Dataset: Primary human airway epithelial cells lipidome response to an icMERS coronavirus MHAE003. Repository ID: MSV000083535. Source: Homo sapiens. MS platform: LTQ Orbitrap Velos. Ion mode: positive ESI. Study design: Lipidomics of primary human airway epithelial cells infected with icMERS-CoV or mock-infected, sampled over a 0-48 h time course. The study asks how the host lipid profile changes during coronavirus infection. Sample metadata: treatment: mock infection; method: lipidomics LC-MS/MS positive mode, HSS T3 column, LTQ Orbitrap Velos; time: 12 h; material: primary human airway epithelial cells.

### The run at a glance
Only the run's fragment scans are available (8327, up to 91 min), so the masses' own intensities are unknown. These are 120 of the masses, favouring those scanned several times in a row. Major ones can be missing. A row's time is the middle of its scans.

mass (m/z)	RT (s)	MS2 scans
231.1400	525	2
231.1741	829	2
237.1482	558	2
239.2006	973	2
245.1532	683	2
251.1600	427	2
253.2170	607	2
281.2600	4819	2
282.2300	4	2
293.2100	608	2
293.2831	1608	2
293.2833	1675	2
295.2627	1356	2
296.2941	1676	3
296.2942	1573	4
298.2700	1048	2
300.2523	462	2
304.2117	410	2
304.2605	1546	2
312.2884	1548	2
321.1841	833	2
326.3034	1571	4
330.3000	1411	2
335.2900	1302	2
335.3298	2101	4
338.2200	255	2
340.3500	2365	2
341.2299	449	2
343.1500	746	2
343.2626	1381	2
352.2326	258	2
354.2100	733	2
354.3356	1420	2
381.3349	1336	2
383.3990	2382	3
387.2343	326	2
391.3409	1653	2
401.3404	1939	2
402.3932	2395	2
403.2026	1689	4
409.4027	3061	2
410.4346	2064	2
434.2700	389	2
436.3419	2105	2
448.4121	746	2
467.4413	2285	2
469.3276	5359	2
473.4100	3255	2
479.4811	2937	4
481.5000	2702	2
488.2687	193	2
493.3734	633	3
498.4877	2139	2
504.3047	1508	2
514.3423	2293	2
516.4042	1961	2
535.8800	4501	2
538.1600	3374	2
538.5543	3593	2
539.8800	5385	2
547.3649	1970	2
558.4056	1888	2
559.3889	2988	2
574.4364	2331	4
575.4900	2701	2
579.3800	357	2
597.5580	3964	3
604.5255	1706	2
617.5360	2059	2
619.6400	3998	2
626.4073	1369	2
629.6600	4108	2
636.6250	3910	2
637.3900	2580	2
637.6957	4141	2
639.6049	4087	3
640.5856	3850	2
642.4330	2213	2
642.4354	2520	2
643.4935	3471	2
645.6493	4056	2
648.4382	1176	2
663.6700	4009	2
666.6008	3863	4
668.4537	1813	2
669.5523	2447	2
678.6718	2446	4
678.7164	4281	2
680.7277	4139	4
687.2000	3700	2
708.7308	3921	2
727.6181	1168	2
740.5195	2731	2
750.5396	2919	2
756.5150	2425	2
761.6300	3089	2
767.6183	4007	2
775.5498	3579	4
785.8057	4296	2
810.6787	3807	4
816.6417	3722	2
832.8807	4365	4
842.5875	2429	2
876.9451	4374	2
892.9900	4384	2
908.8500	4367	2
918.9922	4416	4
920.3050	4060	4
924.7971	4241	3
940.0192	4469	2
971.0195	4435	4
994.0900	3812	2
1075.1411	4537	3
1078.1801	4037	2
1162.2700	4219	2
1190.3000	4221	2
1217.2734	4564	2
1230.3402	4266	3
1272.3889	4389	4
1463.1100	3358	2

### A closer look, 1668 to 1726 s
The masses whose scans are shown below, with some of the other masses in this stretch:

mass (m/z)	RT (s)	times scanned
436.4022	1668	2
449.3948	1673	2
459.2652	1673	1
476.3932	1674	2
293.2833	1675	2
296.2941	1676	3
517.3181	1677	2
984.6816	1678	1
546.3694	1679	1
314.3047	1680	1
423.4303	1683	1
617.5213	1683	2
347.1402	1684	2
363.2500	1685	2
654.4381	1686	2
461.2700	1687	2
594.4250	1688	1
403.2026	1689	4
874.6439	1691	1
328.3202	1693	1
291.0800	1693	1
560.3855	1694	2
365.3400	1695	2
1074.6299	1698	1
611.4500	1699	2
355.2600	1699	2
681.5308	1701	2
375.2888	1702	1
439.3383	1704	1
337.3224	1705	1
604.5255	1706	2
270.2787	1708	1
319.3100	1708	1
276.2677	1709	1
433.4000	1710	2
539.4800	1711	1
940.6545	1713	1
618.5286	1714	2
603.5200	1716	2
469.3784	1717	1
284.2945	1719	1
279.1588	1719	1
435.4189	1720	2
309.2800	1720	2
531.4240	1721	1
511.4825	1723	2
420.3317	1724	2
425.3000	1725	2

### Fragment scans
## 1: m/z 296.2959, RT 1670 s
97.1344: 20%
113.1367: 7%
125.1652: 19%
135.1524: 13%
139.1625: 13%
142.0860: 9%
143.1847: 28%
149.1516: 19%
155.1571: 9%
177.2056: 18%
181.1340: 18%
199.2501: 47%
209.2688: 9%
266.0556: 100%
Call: Ion formula probably C19H38NO+. A better scan would help confirm this. Much of the strong signal is not assigned to this ion.

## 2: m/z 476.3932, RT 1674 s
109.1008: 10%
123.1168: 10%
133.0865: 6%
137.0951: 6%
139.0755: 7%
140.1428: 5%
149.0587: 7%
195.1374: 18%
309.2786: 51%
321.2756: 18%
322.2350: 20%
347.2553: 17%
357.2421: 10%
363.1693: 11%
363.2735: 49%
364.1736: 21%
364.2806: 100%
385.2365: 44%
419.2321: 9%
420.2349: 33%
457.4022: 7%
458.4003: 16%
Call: Ion formula probably C26H54NO6+. A better scan would help confirm this.

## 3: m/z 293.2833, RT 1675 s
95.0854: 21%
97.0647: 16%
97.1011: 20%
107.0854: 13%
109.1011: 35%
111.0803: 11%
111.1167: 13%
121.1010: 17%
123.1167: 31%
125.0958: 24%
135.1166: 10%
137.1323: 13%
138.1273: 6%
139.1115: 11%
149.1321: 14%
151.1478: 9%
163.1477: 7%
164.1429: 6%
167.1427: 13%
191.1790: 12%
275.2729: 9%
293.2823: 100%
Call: Ion formula C20H37O+; adduct and structure open. Confidence 1.00.
Annotated peaks:
  95.0854 C7H11+
  97.0647 C6H9O+
  97.1011 C7H13+
  107.0854 C8H11+
  109.1011 C8H13+
  111.0803 C7H11O+
  111.1167 C8H15+
  121.1010 C9H13+
  123.1167 C9H15+
  125.0958 C8H13O+
  135.1166 C10H15+
  137.1323 C10H17+
  139.1115 C9H15O+
  149.1321 C11H17+
  151.1478 C11H19+
  163.1477 C12H19+
  167.1427 C11H19O+
  191.1790 C14H23+
  275.2729 C20H35+ (H2O lost)
  293.2823 precursor

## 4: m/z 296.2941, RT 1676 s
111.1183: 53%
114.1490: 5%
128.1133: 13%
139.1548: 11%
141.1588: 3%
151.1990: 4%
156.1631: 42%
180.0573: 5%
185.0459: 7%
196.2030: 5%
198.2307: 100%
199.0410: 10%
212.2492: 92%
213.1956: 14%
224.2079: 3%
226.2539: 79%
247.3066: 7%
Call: Ion formula C19H38NO+; adduct and structure open. A better scan would help confirm this.

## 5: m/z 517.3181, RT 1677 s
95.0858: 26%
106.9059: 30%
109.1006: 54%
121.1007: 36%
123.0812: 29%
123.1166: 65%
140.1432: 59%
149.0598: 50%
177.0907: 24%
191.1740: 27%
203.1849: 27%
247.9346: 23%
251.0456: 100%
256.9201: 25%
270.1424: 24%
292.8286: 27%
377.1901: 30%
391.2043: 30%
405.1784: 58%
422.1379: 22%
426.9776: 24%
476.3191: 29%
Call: By mass alone: 140.1432 C9H18N+, 123.1166 C9H15+, 121.1007 C9H13+, 109.1006 C8H13+, 95.0858 C7H11+. No confident formula. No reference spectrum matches.

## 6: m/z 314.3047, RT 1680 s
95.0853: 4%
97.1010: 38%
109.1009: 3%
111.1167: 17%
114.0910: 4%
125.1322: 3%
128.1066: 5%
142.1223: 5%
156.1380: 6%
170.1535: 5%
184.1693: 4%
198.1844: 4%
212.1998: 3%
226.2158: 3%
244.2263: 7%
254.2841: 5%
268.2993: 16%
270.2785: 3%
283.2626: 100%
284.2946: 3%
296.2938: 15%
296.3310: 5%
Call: Ion C19H40NO2+, likely [M+H]+ of C19H39NO2; structure open. Confidence 0.97.
Annotated peaks:
  95.0853 C7H11+
  97.1010 C7H13+
  111.1167 C8H15+
  128.1066 C7H14NO+
  142.1223 C8H16NO+
  156.1380 C9H18NO+
  170.1535 C10H20NO+
  184.1693 C11H22NO+
  244.2263 C14H30NO2+ (C5H10 lost)
  254.2841 C17H36N+ (C2H4O2 lost)
  268.2993 C18H38N+ (CH2O2 lost)
  283.2626 C18H35O2+ (CH5N lost)
  296.2938 C19H38NO+ (H2O lost)

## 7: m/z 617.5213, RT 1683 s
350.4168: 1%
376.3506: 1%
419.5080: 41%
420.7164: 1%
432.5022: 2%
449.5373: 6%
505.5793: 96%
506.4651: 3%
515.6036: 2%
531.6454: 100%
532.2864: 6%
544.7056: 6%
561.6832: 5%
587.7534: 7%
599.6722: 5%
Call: Likely inorganic or metal-containing ion. Confidence 0.65.

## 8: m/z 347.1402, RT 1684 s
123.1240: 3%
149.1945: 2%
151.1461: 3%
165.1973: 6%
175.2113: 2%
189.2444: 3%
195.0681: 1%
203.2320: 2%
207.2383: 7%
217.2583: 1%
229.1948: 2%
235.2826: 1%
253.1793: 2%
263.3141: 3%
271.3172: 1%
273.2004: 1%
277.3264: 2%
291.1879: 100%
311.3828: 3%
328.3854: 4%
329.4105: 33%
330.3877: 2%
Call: Ion formula probably C19H24O4P+. May be an in-source fragment. Much of the strong signal is not assigned to this ion.

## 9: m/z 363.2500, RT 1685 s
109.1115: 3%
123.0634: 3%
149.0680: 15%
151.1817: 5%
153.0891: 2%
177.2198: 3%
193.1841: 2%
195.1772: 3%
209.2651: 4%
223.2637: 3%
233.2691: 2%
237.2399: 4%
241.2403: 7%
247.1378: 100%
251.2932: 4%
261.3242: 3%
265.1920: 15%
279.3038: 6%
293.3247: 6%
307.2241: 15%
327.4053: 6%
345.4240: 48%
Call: Ion formula C22H35O4+; adduct and structure open. A better scan would help confirm this. Much of the strong signal is not assigned to this ion.

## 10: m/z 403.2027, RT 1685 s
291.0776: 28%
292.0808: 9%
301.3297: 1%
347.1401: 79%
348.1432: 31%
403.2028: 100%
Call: Ion C23H32O4P+, likely [M+H]+ of C23H31O4P; structure open. Confidence 0.77.
Annotated peaks:
  291.0776 C15H16O4P+
  347.1401 C19H24O4P+ (C4H8 lost)
  403.2028 precursor
Possible structures for C23H31O4P [M+H]+ (probability):
  Cc1cc2c(c(C(C)(C)C)c1)OP(=O)(O)Oc1c(cc(C)cc1C(C)(C)C)C2, p=0.21
  not listed, p=0.79

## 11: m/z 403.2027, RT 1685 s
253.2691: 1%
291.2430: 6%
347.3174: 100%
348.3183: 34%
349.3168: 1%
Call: Ion formula probably C23H32O4P+. A better scan would help confirm this. Much of the strong signal is not assigned to this ion.

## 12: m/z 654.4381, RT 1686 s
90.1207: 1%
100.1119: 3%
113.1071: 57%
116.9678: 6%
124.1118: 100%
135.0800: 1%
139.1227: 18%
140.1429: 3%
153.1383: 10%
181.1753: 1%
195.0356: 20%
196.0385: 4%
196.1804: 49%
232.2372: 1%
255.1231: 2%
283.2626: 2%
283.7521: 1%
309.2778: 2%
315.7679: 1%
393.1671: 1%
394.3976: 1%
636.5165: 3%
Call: By mass alone: 153.1383 C9H17N2+, 139.1227 C8H15N2+, 124.1118 C8H14N+, 113.1071 C6H13N2+. No confident formula. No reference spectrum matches.

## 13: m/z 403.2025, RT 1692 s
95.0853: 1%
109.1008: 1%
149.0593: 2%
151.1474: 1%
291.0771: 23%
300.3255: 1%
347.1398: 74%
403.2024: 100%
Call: Ion formula probably C23H32O4P+. Confidence 0.67.
Annotated peaks:
  291.0771 C15H16O4P+
  347.1398 C19H24O4P+ (C4H8 lost)
  403.2024 precursor
Possible structures for C23H31O4P [M+H]+ (probability):
  Cc1cc2c(c(C(C)(C)C)c1)OP(=O)(O)Oc1c(cc(C)cc1C(C)(C)C)C2, p=0.46
  not listed, p=0.54

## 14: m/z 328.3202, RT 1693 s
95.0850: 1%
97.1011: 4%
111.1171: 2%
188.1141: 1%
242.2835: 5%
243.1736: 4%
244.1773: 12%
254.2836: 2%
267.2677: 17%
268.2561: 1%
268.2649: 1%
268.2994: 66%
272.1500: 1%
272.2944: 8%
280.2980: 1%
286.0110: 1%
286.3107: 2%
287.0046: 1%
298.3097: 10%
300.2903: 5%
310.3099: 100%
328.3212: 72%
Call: Ion C20H42NO2+, likely [M+H]+ of C20H41NO2; structure open. Confidence 0.85.
Annotated peaks:
  242.2835 C16H36N+ (C4H6O2 lost)
  267.2677 C18H35O+ (C2H7NO lost)
  268.2994 C18H38N+ (C2H4O2 lost)
  272.2944 C17H38NO+ (C3H4O lost)
  298.3097 C19H40NO+ (CH2O lost)
  300.2903 C18H38NO2+ (C2H4 lost)
  310.3099 C20H40NO+ (H2O lost)
  328.3212 precursor
Possible structures for C20H41NO2 [M+H]+ (probability):
  N-[(2S,3R)-3-hydroxyoctadecan-2-yl]acetamide, CCCCCCCCCCCCCCCC(O)C(C)NC(C)=O, p=0.10
  N-(18-hydroxyoctadecyl)acetamide, CC(=O)NCCCCCCCCCCCCCCCCCCO, p=0.07
  NAE 18:0, CCCCCCCCCCCCCCCCCC(=O)NCCO, p=0.04
  not listed, p=0.79

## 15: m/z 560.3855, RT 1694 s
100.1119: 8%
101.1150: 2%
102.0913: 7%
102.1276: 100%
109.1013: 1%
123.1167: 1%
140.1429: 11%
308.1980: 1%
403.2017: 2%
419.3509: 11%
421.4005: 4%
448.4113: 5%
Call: By mass alone: 140.1429 C9H18N+, 102.1276 C6H16N+, 100.1119 C6H14N+. Formula candidates: C33H55NO4P+ 0.12. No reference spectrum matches.

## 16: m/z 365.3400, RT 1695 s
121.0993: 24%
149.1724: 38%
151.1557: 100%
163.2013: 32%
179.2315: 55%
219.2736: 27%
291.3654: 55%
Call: Ion formula C24H45O2+; adduct and structure open. A better scan would help confirm this. Much of the strong signal is not assigned to this ion.

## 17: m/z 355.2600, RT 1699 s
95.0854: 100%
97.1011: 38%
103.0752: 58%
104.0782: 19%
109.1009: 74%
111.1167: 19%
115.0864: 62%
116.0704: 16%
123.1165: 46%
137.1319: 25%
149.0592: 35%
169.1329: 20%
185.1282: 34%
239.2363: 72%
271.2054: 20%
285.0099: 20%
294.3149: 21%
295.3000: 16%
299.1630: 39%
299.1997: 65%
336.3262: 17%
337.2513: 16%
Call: Mass differences fit H2O to 337.2513. By mass alone: 137.1319 C10H17+, 123.1165 C9H15+, 116.0704 C5H10NO2+, 115.0864 C5H11N2O+, 111.1167 C8H15+, 109.1009 C8H13+, 97.1011 C7H13+, 95.0854 C7H11+. Formula candidates: C19H35N2O4+ 0.49. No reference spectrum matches.

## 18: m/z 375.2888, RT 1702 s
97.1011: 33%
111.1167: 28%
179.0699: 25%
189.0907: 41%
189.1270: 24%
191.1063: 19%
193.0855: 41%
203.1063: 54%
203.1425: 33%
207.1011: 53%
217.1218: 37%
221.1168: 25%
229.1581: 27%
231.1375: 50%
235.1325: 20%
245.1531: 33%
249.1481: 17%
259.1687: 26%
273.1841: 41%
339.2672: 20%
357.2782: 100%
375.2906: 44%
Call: Ion formula C24H39O3+; adduct and structure open. Confidence 0.92.
Annotated peaks:
  97.1011 C7H13+
  111.1167 C8H15+
  179.0699 C10H11O3+
  189.0907 C12H13O2+
  189.1270 C13H17O+
  191.1063 C12H15O2+
  193.0855 C11H13O3+
  203.1063 C13H15O2+
  203.1425 C14H19O+
  207.1011 C12H15O3+
  217.1218 C14H17O2+
  221.1168 C13H17O3+
  229.1581 C16H21O+
  231.1375 C15H19O2+
  235.1325 C14H19O3+
  245.1531 C16H21O2+
  249.1481 C15H21O3+
  259.1687 C17H23O2+
  273.1841 C18H25O2+
  339.2672 C24H35O+ (2 H2O lost)
  357.2782 C24H37O2+ (H2O lost)
  375.2906 precursor

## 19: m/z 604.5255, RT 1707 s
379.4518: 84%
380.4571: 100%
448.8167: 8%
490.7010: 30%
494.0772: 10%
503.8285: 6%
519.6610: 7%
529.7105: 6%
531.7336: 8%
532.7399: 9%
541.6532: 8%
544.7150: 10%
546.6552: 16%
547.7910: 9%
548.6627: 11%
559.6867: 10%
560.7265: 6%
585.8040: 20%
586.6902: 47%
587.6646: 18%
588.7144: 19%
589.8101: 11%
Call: Likely inorganic or metal-containing ion. Confidence 0.65.

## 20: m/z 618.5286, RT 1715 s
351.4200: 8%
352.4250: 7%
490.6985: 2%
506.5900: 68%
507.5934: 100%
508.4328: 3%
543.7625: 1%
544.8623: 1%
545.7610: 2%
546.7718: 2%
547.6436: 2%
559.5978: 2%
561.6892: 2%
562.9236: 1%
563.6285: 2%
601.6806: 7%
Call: Likely inorganic or metal-containing ion. Confidence 0.65.

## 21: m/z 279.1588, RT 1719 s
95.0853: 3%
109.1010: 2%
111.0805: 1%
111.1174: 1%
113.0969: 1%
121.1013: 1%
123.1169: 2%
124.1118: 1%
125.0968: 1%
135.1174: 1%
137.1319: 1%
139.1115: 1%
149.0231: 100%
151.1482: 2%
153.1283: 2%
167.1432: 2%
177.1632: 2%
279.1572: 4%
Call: C16H22O4, [M+H]+: Dibutyl phthalate or an isomer (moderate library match). CCCCOC(=O)c1ccccc1C(=O)OCCCC. Belongs to Benzene and substituted derivatives.
Annotated peaks:
  95.0853 C7H11+
  109.1010 C8H13+
  121.1013 C9H13+
  123.1169 C9H15+
  125.0968 C8H13O+
  135.1174 C10H15+
  137.1319 C10H17+
  139.1115 C9H15O+
  149.0231 C8H5O3+
  279.1572 precursor

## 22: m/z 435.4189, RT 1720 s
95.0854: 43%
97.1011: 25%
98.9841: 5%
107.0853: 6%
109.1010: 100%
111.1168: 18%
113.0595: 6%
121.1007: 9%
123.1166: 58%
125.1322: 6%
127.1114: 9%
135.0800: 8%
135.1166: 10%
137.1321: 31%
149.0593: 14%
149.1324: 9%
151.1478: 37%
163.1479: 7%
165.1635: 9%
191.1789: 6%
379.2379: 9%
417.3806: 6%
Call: Formula candidates: C29H55O2+ 0.70. Assuming C29H55O2+: assigned product ions: 191.1789 C14H23+, 165.1635 C12H21+, 163.1479 C12H19+, 151.1478 C11H19+, 149.1324 C11H17+, 137.1321 C10H17+, 135.1166 C10H15+, 135.0800 C9H11O+, 127.1114 C8H15O+, 125.1322 C9H17+, 123.1166 C9H15+, 121.1007 C9H13+, 113.0595 C6H9O2+, 111.1168 C8H15+, 109.1010 C8H13+, 107.0853 C8H11+, 97.1011 C7H13+, 95.0854 C7H11+. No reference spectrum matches.

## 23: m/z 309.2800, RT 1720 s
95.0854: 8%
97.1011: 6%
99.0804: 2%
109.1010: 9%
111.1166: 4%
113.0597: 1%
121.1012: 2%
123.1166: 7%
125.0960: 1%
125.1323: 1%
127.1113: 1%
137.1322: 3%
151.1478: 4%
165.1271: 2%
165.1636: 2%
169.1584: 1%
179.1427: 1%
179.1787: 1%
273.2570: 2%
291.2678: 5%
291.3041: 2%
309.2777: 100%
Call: Ion formula C20H37O2+; adduct and structure open. Confidence 1.00.
Annotated peaks:
  95.0854 C7H11+
  97.1011 C7H13+
  99.0804 C6H11O+
  109.1010 C8H13+
  111.1166 C8H15+
  113.0597 C6H9O2+
  121.1012 C9H13+
  123.1166 C9H15+
  125.0960 C8H13O+
  125.1323 C9H17+
  127.1113 C8H15O+
  137.1322 C10H17+
  151.1478 C11H19+
  165.1271 C11H17O+
  165.1636 C12H21+
  169.1584 C11H21O+
  179.1427 C12H19O+
  179.1787 C13H23+
  273.2570 C20H33+ (2 H2O lost)
  291.2678 C20H35O+ (H2O lost)
  309.2777 precursor

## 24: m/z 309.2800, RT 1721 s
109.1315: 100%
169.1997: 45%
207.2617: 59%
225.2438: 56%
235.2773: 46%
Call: Ion formula C20H37O2+; adduct and structure open. A better scan would help confirm this. Much of the strong signal is not assigned to this ion.

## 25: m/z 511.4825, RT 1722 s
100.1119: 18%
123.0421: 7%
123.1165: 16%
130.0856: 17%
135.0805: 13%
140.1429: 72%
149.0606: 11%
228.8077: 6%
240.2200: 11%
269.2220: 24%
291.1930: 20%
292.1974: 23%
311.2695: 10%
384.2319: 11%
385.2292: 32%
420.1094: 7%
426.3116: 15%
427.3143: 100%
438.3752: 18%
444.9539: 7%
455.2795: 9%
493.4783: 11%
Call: By mass alone: 140.1429 C9H18N+, 135.0805 C9H11O+, 123.1165 C9H15+, 100.1119 C6H14N+. No confident formula. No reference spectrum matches.

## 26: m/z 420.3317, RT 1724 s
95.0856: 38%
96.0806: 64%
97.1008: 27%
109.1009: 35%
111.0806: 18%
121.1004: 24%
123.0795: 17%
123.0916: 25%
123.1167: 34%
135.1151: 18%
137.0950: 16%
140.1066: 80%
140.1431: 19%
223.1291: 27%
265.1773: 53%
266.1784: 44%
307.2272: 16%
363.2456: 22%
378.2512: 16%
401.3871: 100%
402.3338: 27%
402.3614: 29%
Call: Ion formula probably C22H46NO6+. A better scan would help confirm this.

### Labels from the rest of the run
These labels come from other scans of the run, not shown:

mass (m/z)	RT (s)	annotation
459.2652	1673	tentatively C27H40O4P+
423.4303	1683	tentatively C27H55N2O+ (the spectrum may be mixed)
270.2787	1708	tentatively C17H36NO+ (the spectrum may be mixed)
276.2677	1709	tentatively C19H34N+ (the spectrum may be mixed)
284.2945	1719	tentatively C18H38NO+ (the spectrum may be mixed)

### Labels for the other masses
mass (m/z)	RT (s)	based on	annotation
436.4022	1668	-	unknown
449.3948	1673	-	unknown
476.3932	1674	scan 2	tentatively C26H54NO6+
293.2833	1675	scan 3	C20H37O+
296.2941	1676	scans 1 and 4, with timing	probably [M+H-H2O]+ of the molecule that gives 314.3047 (C19H39NO2)
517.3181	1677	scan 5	unknown
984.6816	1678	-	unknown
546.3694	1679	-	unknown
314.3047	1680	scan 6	probably C19H39NO2 [M+H]+
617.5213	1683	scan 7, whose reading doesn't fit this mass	unknown
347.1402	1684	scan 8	tentatively C19H24O4P+ (the spectrum may be mixed)
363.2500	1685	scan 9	probably C22H35O4+ (the spectrum may be mixed)
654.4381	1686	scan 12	unknown
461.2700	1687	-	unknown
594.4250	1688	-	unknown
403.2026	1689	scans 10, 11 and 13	probably C23H31O4P [M+H]+
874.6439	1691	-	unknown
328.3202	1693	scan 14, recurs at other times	probably C20H41NO2 [M+H]+ (perhaps background, or a peak's tail)
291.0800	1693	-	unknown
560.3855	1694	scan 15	unknown
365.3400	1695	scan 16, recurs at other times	probably C24H45O2+ (the spectrum may be mixed) (perhaps background, or a peak's tail)
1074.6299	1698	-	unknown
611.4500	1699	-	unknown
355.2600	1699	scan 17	unknown
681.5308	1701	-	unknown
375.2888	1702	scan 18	C24H39O3+
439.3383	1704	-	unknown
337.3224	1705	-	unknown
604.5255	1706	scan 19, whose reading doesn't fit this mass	unknown
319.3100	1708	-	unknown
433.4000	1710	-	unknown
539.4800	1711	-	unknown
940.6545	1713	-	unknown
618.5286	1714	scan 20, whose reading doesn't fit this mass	unknown
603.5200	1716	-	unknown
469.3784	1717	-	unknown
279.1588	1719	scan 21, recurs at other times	tentatively Dibutyl phthalate or an isomer, C16H22O4 [M+H]+, usually a lab contaminant (perhaps background, or a peak's tail)
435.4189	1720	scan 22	unknown
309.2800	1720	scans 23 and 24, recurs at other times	C20H37O2+ (perhaps background, or a peak's tail)
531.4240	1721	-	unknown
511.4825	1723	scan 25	unknown
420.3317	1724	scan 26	tentatively C22H46NO6+
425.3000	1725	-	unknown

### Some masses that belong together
- At 1680 s, 2 masses probably come from one molecule, C19H39NO2: 314.3047 [M+H]+ and 296.2941 [M+H-H2O]+.